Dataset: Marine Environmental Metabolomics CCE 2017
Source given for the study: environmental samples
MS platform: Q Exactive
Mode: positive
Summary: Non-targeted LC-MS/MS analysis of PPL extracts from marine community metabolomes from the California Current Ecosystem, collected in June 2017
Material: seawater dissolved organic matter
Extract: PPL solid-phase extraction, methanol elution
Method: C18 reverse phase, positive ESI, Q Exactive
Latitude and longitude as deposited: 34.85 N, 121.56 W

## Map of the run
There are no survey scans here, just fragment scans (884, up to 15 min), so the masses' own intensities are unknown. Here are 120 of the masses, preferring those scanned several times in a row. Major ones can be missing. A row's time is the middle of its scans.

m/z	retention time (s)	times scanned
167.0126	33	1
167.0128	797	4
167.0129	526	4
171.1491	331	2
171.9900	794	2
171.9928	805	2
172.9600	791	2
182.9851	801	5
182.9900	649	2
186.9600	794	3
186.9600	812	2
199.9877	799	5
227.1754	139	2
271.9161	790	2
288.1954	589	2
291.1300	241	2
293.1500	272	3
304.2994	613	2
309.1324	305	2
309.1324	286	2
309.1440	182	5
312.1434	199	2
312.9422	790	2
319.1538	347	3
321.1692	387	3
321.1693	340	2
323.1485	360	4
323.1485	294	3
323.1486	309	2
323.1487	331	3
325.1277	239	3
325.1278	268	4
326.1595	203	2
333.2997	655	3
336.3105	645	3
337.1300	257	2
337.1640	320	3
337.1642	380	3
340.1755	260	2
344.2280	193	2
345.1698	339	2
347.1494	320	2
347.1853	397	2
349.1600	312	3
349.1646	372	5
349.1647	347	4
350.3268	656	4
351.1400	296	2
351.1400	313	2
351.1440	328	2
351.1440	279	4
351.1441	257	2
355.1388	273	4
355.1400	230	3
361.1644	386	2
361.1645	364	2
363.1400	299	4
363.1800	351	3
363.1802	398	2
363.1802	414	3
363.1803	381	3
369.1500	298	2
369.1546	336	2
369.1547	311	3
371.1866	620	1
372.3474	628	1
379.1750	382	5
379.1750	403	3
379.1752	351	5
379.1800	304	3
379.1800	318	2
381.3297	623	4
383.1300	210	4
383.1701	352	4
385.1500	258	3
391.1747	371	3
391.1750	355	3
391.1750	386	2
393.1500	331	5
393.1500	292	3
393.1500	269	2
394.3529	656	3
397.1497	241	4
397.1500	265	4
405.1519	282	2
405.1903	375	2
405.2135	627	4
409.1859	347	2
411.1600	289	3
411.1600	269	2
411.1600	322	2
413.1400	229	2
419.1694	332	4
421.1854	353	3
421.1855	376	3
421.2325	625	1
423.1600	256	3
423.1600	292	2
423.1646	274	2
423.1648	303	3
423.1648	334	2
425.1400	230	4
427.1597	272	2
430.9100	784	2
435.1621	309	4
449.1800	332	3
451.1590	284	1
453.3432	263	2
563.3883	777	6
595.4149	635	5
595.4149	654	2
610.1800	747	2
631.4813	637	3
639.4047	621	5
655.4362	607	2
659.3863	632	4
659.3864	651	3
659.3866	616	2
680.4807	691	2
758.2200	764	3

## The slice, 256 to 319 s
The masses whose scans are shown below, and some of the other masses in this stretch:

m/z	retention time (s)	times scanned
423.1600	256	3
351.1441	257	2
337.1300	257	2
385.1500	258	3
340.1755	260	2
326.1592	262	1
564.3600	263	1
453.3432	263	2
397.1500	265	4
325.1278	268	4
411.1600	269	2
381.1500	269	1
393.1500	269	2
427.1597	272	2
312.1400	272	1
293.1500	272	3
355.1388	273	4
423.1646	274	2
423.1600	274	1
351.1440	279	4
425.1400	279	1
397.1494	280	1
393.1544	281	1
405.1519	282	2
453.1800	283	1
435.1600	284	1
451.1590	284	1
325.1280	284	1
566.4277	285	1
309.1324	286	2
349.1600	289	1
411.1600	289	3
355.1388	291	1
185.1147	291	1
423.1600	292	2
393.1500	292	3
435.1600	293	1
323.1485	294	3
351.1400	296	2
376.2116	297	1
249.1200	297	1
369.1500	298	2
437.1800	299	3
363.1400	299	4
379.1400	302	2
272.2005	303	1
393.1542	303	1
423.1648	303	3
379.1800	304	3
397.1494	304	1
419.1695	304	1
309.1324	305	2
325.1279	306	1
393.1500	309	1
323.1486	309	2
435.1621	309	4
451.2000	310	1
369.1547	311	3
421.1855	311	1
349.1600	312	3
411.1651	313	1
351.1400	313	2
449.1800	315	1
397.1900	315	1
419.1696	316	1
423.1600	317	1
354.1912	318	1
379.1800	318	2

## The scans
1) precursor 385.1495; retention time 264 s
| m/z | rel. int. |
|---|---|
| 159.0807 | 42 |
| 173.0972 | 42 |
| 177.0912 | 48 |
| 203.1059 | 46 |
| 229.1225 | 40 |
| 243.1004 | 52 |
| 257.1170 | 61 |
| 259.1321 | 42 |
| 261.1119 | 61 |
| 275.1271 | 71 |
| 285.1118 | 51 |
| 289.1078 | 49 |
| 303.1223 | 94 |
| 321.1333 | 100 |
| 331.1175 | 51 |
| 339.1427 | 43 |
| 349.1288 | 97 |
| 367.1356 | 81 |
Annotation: Likely formula C18H24O9 ([M+H]+, ion C18H25O9+).
Peak assignments:
- 159.0807 C11H11O+
- 177.0912 C11H13O2+
- 203.1059 C13H15O2+
- 229.1225 C15H17O2+
- 257.1170 C16H17O3+
- 259.1321 C16H19O3+
- 261.1119 C15H17O4+
- 275.1271 C16H19O4+
- 285.1118 C17H17O4+
- 289.1078 C16H17O5+
- 303.1223 C17H19O5+
- 321.1333 C17H21O6+
- 331.1175 C18H19O6+
- 349.1288 C18H21O7+

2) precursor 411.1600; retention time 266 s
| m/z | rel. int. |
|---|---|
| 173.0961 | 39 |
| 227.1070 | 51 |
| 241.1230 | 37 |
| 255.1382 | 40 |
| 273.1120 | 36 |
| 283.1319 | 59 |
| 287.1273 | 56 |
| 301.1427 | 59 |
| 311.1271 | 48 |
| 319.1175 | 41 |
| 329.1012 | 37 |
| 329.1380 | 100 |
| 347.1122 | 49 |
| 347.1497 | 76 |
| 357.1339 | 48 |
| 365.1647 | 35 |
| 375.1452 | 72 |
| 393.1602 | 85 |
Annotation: Reads as calcium adduct ion (CaC15H33NO7S+).

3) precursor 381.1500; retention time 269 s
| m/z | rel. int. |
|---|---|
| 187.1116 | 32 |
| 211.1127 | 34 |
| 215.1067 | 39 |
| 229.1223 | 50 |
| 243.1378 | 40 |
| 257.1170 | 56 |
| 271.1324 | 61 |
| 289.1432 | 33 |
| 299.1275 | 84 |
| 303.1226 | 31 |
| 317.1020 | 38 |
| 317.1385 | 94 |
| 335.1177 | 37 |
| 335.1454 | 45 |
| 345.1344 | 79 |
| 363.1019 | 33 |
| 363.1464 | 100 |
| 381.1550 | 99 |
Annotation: Reads as calcium adduct ion (CaC14H31NO6S+).

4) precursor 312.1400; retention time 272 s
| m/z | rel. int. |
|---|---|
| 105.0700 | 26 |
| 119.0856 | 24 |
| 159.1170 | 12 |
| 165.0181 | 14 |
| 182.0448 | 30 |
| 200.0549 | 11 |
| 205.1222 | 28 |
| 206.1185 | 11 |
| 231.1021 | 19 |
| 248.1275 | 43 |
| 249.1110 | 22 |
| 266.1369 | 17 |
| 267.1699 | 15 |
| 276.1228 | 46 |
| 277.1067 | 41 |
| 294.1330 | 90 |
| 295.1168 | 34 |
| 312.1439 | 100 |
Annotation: Low-mass fragments fit 159.1170 C12H15+, 119.0856 C9H11+, 105.0700 C8H9+.

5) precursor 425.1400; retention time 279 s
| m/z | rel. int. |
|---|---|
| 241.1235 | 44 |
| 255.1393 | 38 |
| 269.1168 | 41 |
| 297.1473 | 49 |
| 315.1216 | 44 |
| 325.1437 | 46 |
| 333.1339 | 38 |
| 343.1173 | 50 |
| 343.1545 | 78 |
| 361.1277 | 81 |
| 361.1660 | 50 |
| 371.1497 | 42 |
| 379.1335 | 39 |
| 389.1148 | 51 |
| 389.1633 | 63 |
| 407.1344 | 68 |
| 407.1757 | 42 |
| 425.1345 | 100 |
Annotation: Reads as calcium adduct ion (CaC15H31NO8S+).

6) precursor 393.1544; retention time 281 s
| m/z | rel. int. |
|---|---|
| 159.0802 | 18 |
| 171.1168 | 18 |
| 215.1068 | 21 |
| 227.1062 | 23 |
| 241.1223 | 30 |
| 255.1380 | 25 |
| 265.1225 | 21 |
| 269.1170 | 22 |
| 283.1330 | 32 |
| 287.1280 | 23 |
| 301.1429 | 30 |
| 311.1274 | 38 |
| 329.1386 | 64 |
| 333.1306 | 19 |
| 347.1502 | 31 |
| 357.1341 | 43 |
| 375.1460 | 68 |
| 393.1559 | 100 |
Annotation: Composition C20H25O8+; not identified further.
Peak assignments:
- 159.0802 C11H11O+
- 171.1168 C13H15+
- 215.1068 C14H15O2+
- 227.1062 C15H15O2+
- 241.1223 C16H17O2+
- 255.1380 C17H19O2+
- 265.1225 C18H17O2+
- 269.1170 C17H17O3+
- 283.1330 C18H19O3+
- 287.1280 C17H19O4+
- 301.1429 C18H21O4+
- 311.1274 C19H19O4+
- 329.1386 C19H21O5+
- 347.1502 C19H23O6+
- 357.1341 C20H21O6+
- 393.1559 precursor

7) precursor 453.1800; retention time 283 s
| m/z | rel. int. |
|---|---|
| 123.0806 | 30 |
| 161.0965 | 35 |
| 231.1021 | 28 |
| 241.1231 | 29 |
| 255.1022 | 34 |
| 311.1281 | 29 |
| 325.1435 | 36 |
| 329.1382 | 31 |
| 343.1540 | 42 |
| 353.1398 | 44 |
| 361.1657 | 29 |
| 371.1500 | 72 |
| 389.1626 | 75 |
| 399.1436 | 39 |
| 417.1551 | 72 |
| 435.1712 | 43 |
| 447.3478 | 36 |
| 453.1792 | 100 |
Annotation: Formula C21H21FN8O3 ([M+H]+), rings plus double bonds: 15. No structure assigned.
Peak assignments:
- 123.0806 C8H11O+
- 231.1021 C14H15O3+
- 311.1281 C15H14FN7+•
- 325.1435 C18H19N3O3+•
- 329.1382 C18H15N7+•
- 343.1540 C19H17N7+•
- 389.1626 C20H18FN8+
- 399.1436 C21H17N7O2+•
- 417.1551 C21H19N7O3+•
- 453.1792 precursor

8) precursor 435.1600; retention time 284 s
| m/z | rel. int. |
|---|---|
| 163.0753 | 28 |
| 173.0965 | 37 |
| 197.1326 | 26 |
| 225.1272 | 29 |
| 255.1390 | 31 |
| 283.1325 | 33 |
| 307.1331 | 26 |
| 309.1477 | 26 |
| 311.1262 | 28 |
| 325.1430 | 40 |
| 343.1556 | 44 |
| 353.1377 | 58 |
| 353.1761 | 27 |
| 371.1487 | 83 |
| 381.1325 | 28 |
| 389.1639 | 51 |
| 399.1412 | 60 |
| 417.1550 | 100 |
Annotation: Not annotated.

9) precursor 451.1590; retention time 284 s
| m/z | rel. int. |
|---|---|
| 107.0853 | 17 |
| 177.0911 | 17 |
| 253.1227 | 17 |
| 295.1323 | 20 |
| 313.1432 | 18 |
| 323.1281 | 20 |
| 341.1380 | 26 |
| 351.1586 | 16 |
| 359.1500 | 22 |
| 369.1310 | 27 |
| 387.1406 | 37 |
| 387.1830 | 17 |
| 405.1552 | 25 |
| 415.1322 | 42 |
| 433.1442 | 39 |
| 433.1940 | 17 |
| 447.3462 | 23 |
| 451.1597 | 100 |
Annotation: Ion formula probably C22H27O10+. A better scan would help confirm this.
Peak assignments:
- 107.0853 C8H11+
- 177.0911 C11H13O2+
- 253.1227 C17H17O2+
- 295.1323 C19H19O3+
- 313.1432 C19H21O4+
- 323.1281 C20H19O4+
- 341.1380 C20H21O5+
- 359.1500 C20H23O6+
- 405.1552 C21H25O8+
- 451.1597 precursor

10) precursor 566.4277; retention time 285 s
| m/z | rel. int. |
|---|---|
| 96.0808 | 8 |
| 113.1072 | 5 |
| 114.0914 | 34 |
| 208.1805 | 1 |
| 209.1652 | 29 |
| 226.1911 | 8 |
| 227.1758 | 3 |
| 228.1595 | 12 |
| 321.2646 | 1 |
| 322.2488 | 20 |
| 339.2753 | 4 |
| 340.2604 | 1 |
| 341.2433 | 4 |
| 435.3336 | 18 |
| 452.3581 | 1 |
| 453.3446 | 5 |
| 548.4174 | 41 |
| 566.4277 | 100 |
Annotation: Tentatively O=C1CCCCCNC(=O)CCCCCNC(=O)CCCCCNC(=O)CCCCCNC(=O)CCCCCN1 (C30H55N5O5, [M+H]+).
Candidates for C30H55N5O5 [M+H]+, with the chance of each:
- O=C1CCCCCNC(=O)CCCCCNC(=O)CCCCCNC(=O)CCCCCNC(=O)CCCCCN1, p=0.58
- something else, p=0.42
Peak assignments:
- 96.0808 C6H10N+
- 113.1072 C6H13N2+
- 114.0914 C6H12NO+
- 209.1652 C12H21N2O+
- 226.1911 C12H24N3O+
- 227.1758 C12H23N2O2+
- 228.1595 C12H22NO3+
- 322.2488 C18H32N3O2+
- 339.2753 C18H35N4O2+
- 341.2433 C18H33N2O4+
- 435.3336 C24H43N4O3+
- 453.3446 C24H45N4O4+
- 548.4174 C30H54N5O4+
- 566.4277 precursor

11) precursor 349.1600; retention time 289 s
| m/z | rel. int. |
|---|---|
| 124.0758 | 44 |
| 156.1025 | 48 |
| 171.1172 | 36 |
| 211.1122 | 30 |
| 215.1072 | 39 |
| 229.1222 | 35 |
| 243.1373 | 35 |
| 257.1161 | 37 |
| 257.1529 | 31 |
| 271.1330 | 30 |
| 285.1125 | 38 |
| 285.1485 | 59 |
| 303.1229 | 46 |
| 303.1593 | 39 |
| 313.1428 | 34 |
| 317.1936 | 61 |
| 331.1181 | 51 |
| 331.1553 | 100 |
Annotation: Low-mass fragments fit 171.1172 C13H15+, 156.1025 C8H14NO2+, 124.0758 C7H10NO+.

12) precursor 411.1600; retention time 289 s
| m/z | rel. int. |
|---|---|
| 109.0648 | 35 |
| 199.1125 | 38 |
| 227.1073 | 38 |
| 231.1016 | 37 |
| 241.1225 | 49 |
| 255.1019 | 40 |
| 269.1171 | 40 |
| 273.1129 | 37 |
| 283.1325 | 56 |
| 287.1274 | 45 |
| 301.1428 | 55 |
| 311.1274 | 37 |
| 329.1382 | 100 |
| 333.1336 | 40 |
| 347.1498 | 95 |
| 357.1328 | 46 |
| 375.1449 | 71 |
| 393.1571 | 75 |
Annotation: Likely metal adduct ion.

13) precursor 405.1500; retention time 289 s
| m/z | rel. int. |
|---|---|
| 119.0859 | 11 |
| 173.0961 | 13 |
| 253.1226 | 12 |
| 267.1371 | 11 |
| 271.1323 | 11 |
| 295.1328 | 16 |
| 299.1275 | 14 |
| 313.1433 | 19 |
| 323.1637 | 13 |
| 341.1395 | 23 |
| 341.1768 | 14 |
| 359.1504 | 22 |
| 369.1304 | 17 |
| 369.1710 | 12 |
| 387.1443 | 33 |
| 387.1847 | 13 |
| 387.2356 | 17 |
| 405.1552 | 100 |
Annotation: Low-mass fragments fit 119.0859 C9H11+.

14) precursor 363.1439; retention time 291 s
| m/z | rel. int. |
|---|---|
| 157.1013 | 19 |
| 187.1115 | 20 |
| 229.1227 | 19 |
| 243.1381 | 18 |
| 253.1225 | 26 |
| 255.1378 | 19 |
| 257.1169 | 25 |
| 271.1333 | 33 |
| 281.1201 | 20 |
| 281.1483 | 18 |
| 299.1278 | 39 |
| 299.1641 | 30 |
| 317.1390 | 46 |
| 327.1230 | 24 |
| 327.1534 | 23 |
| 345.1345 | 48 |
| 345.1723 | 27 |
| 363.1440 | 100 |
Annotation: Composition C19H23O7+; not identified further.
Peak assignments:
- 187.1115 C13H15O+
- 229.1227 C15H17O2+
- 243.1381 C16H19O2+
- 253.1225 C17H17O2+
- 255.1378 C17H19O2+
- 257.1169 C16H17O3+
- 271.1333 C17H19O3+
- 299.1278 C18H19O4+
- 317.1390 C18H21O5+
- 327.1230 C19H19O5+
- 345.1345 C19H21O6+
- 363.1440 precursor

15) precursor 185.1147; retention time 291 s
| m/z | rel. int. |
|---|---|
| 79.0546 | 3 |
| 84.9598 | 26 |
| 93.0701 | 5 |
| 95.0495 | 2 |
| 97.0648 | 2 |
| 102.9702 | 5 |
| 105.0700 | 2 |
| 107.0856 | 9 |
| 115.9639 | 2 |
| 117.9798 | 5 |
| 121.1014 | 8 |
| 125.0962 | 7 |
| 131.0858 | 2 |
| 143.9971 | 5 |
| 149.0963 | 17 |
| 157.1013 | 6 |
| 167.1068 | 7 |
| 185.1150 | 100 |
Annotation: Unknown.

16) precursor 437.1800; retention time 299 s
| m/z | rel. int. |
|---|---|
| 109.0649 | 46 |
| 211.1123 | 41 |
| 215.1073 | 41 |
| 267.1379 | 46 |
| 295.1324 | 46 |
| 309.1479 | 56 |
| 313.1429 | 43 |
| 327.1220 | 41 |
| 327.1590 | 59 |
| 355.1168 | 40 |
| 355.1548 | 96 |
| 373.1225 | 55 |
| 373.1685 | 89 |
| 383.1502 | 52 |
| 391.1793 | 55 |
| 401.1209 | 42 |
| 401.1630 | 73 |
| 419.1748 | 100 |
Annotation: Likely formula C22H28O9 ([M+H]+, ion C22H29O9+).
Peak assignments:
- 109.0649 C7H9O+
- 211.1123 C15H15O+
- 215.1073 C14H15O2+
- 267.1379 C18H19O2+
- 295.1324 C19H19O3+
- 309.1479 C20H21O3+
- 313.1429 C19H21O4+
- 327.1220 C19H19O5+
- 327.1590 C20H23O4+
- 355.1168 C20H19O6+
- 355.1548 C21H23O5+
- 383.1502 C22H23O6+

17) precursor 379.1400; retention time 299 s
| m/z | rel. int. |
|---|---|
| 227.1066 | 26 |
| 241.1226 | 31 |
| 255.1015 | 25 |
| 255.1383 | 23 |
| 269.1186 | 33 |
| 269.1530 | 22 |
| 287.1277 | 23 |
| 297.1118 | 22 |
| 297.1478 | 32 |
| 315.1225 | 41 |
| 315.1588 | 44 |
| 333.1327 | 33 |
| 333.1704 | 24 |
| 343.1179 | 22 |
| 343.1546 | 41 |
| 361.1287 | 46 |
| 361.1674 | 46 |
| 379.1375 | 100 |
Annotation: Ion formula probably C19H23O8+.
Peak assignments:
- 227.1066 C15H15O2+
- 241.1226 C16H17O2+
- 255.1015 C16H15O3+
- 255.1383 C17H19O2+
- 287.1277 C17H19O4+
- 297.1118 C18H17O4+
- 315.1225 C18H19O5+
- 333.1327 C18H21O6+
- 343.1179 C19H19O6+
- 361.1287 C19H21O7+
- 379.1375 precursor

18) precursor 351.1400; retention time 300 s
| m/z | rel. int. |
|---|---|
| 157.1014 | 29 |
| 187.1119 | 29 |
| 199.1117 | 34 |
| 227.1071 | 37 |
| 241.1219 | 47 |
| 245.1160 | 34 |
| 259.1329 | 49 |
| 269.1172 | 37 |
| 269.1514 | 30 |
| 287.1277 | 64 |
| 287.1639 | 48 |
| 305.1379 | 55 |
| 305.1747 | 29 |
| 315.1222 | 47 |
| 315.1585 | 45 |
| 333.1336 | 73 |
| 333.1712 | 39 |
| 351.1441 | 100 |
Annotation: Reads as calcium adduct ion (CaC18H28O2Cl+).

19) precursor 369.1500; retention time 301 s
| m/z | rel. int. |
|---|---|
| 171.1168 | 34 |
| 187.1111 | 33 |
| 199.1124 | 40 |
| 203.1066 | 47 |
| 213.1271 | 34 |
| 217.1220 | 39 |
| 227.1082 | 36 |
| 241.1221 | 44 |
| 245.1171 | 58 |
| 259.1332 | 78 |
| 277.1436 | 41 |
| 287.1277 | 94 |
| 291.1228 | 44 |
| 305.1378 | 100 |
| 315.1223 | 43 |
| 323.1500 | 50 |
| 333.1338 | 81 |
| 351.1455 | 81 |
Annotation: Low-mass fragments fit 171.1168 C13H15+.

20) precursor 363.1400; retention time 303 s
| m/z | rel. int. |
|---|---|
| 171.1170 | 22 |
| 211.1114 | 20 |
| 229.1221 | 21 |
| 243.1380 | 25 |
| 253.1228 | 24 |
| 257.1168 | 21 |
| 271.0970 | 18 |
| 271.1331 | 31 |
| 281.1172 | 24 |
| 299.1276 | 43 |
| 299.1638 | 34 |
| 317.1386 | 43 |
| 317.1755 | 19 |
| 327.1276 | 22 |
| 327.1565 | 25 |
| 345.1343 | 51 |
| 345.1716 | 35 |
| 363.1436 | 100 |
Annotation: Low-mass fragments fit 171.1170 C13H15+.

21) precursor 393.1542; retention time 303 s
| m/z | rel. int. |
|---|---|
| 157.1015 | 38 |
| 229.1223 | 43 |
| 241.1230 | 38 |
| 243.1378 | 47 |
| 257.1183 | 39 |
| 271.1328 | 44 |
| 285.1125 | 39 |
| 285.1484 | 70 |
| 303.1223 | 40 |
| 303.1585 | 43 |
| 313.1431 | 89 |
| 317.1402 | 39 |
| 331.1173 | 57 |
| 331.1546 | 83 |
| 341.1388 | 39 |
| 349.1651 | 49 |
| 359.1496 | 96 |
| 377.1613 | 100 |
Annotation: Ion formula probably C20H25O8+.
Peak assignments:
- 229.1223 C15H17O2+
- 241.1230 C16H17O2+
- 243.1378 C16H19O2+
- 257.1183 C16H17O3+
- 271.1328 C17H19O3+
- 285.1125 C17H17O4+
- 285.1484 C18H21O3+
- 303.1223 C17H19O5+
- 303.1585 C18H23O4+
- 313.1431 C19H21O4+
- 331.1173 C18H19O6+
- 331.1546 C19H23O5+
- 349.1651 C19H25O6+

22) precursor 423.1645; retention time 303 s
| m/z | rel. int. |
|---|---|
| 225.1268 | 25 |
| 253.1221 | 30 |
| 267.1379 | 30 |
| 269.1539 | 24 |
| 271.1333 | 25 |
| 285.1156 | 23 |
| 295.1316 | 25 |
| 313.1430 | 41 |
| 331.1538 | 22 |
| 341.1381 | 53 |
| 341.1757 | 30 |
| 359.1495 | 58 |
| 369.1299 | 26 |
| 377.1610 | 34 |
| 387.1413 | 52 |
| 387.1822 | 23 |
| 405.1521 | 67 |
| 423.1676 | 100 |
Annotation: Likely formula C21H26O9 ([M+H]+, ion C21H27O9+).
Peak assignments:
- 225.1268 C16H17O+
- 253.1221 C17H17O2+
- 267.1379 C18H19O2+
- 269.1539 C18H21O2+
- 271.1333 C17H19O3+
- 313.1430 C19H21O4+
- 331.1538 C19H23O5+
- 341.1381 C20H21O5+
- 359.1495 C20H23O6+
- 377.1610 C20H25O7+
- 423.1676 precursor

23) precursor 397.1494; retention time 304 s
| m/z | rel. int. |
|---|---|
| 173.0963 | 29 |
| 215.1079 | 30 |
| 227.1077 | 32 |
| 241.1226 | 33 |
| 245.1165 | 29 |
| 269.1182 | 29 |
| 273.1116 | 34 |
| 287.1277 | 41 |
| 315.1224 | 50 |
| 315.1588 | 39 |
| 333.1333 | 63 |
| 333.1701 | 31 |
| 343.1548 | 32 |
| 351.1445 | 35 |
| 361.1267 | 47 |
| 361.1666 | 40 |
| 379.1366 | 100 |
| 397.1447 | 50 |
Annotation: Likely formula C19H24O9 ([M+H]+, ion C19H25O9+).
Peak assignments:
- 173.0963 C12H13O+
- 227.1077 C15H15O2+
- 241.1226 C16H17O2+
- 245.1165 C15H17O3+
- 269.1182 C17H17O3+
- 273.1116 C16H17O4+
- 287.1277 C17H19O4+
- 315.1224 C18H19O5+
- 333.1333 C18H21O6+
- 351.1445 C18H23O7+

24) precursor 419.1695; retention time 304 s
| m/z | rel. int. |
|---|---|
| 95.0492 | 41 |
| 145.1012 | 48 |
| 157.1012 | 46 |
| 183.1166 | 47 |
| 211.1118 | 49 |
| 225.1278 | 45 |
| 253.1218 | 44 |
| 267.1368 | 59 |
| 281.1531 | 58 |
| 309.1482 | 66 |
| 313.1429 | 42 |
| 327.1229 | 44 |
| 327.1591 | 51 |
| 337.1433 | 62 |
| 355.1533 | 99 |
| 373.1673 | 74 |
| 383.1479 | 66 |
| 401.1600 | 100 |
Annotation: Mass differences fit H2O to 401.1600, 2 H2O to 383.1479, CH2O2 + H2O to 355.1533. Low-mass fragments fit 145.1012 C11H13+, 95.0492 C6H7O+.

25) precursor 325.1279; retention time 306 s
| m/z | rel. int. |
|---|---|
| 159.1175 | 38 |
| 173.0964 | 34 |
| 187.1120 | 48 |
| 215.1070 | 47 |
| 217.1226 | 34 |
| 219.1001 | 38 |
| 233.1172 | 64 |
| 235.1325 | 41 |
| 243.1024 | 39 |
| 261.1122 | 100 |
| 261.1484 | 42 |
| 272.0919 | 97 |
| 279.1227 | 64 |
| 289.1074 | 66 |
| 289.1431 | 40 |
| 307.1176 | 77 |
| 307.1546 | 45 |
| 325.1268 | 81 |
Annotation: Ion formula probably C16H21O7+.
Peak assignments:
- 159.1175 C12H15+
- 173.0964 C12H13O+
- 187.1120 C13H15O+
- 215.1070 C14H15O2+
- 217.1226 C14H17O2+
- 233.1172 C14H17O3+
- 235.1325 C14H19O3+
- 243.1024 C15H15O3+
- 261.1122 C15H17O4+
- 279.1227 C15H19O5+
- 289.1074 C16H17O5+
- 307.1176 C16H19O6+
- 325.1268 precursor

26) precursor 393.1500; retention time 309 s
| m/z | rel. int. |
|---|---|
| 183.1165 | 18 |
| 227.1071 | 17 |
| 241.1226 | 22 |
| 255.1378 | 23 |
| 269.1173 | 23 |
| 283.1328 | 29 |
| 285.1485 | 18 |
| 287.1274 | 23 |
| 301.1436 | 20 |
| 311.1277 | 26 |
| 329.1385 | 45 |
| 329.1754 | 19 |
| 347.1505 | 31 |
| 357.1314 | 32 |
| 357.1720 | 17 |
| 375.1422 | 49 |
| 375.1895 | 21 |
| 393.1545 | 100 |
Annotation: Reads as calcium adduct ion (CaC15H31NO6S+).

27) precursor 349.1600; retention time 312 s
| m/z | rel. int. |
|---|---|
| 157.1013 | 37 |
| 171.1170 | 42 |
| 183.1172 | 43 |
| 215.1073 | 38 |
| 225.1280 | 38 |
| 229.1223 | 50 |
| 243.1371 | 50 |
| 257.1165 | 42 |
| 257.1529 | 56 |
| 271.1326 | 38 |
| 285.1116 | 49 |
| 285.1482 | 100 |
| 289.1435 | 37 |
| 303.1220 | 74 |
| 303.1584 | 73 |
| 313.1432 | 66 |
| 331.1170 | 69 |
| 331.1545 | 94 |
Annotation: Low-mass fragments fit 171.1170 C13H15+.

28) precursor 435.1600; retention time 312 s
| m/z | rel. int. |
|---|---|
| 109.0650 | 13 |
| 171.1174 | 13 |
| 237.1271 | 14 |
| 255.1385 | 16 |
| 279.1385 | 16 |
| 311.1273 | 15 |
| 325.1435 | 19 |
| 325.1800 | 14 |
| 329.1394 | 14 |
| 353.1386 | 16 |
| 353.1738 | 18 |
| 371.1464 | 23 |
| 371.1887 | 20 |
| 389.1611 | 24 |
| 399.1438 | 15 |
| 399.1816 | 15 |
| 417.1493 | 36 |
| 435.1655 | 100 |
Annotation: Likely metal adduct ion.

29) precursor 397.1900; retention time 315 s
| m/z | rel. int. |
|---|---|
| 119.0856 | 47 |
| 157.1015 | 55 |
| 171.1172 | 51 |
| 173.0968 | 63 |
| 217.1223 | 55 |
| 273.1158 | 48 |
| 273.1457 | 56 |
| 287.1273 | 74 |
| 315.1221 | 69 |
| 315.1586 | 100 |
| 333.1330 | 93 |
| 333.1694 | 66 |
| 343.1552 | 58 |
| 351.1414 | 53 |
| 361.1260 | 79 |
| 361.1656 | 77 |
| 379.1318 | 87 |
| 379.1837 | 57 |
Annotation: Reads as calcium adduct ion (CaC16H36NO5Cl+).

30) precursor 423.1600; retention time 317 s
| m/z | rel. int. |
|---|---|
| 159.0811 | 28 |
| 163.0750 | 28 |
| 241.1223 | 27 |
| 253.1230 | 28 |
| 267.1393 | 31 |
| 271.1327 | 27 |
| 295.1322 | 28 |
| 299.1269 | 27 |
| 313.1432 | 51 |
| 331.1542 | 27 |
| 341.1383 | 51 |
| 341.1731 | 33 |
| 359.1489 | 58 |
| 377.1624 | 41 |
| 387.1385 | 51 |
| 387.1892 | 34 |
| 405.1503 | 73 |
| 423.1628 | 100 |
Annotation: Reads as calcium adduct ion (CaC16H33NO7S+). A better scan would help confirm this.

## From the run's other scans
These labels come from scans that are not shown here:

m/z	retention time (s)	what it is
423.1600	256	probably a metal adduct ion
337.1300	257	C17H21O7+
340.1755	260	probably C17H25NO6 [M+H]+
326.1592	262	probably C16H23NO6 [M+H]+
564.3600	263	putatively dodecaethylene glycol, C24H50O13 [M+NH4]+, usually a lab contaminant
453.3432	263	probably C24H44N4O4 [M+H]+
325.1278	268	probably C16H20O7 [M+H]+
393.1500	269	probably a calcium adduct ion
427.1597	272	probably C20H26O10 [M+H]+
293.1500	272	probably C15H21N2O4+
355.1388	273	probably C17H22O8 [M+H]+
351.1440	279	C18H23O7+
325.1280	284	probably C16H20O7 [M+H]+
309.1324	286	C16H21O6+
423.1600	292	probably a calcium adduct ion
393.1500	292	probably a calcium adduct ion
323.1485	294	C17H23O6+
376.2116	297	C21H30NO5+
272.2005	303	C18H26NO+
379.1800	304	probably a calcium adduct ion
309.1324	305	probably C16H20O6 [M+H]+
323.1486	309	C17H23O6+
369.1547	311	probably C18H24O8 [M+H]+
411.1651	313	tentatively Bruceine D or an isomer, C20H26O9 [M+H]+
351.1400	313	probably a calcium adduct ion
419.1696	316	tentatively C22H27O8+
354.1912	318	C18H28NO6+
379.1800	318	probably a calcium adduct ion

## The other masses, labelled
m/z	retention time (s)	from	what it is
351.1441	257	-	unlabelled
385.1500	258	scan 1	probably C18H24O9 [M+H]+
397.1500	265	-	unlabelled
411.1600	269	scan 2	probably a calcium adduct ion
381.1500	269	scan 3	probably a calcium adduct ion
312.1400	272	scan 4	unlabelled
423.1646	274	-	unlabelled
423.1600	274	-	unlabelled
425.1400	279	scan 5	probably a calcium adduct ion
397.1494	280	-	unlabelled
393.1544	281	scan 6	C20H25O8+
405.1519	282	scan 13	unlabelled
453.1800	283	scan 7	probably C21H21FN8O3 [M+H]+
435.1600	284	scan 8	unlabelled
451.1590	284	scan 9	tentatively C22H27O10+
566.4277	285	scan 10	tentatively O=C1CCCCCNC(=O)CCCCCNC(=O)CCCCCNC(=O)CCCCCNC(=O)CCCCCN1, C30H55N5O5 [M+H]+, usually a lab contaminant
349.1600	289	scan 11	unlabelled
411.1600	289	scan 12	probably a metal adduct ion
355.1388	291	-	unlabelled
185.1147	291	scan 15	unlabelled
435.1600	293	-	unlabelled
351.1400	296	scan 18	probably a calcium adduct ion
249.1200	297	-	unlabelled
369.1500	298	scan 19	unlabelled
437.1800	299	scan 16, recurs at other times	probably C22H28O9 [M+H]+ (perhaps background, or a peak's tail)
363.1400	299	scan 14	C19H23O7+
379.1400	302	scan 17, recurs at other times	tentatively C19H23O8+ (perhaps background, or a peak's tail)
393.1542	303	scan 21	tentatively C20H25O8+
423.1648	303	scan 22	probably C21H26O9 [M+H]+
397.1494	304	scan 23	probably C19H24O9 [M+H]+
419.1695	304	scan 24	unlabelled
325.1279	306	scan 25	tentatively C16H21O7+
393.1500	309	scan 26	probably a calcium adduct ion
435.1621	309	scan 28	probably a metal adduct ion
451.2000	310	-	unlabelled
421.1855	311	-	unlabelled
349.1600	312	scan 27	unlabelled
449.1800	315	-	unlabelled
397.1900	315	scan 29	probably a calcium adduct ion
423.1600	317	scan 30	probably a calcium adduct ion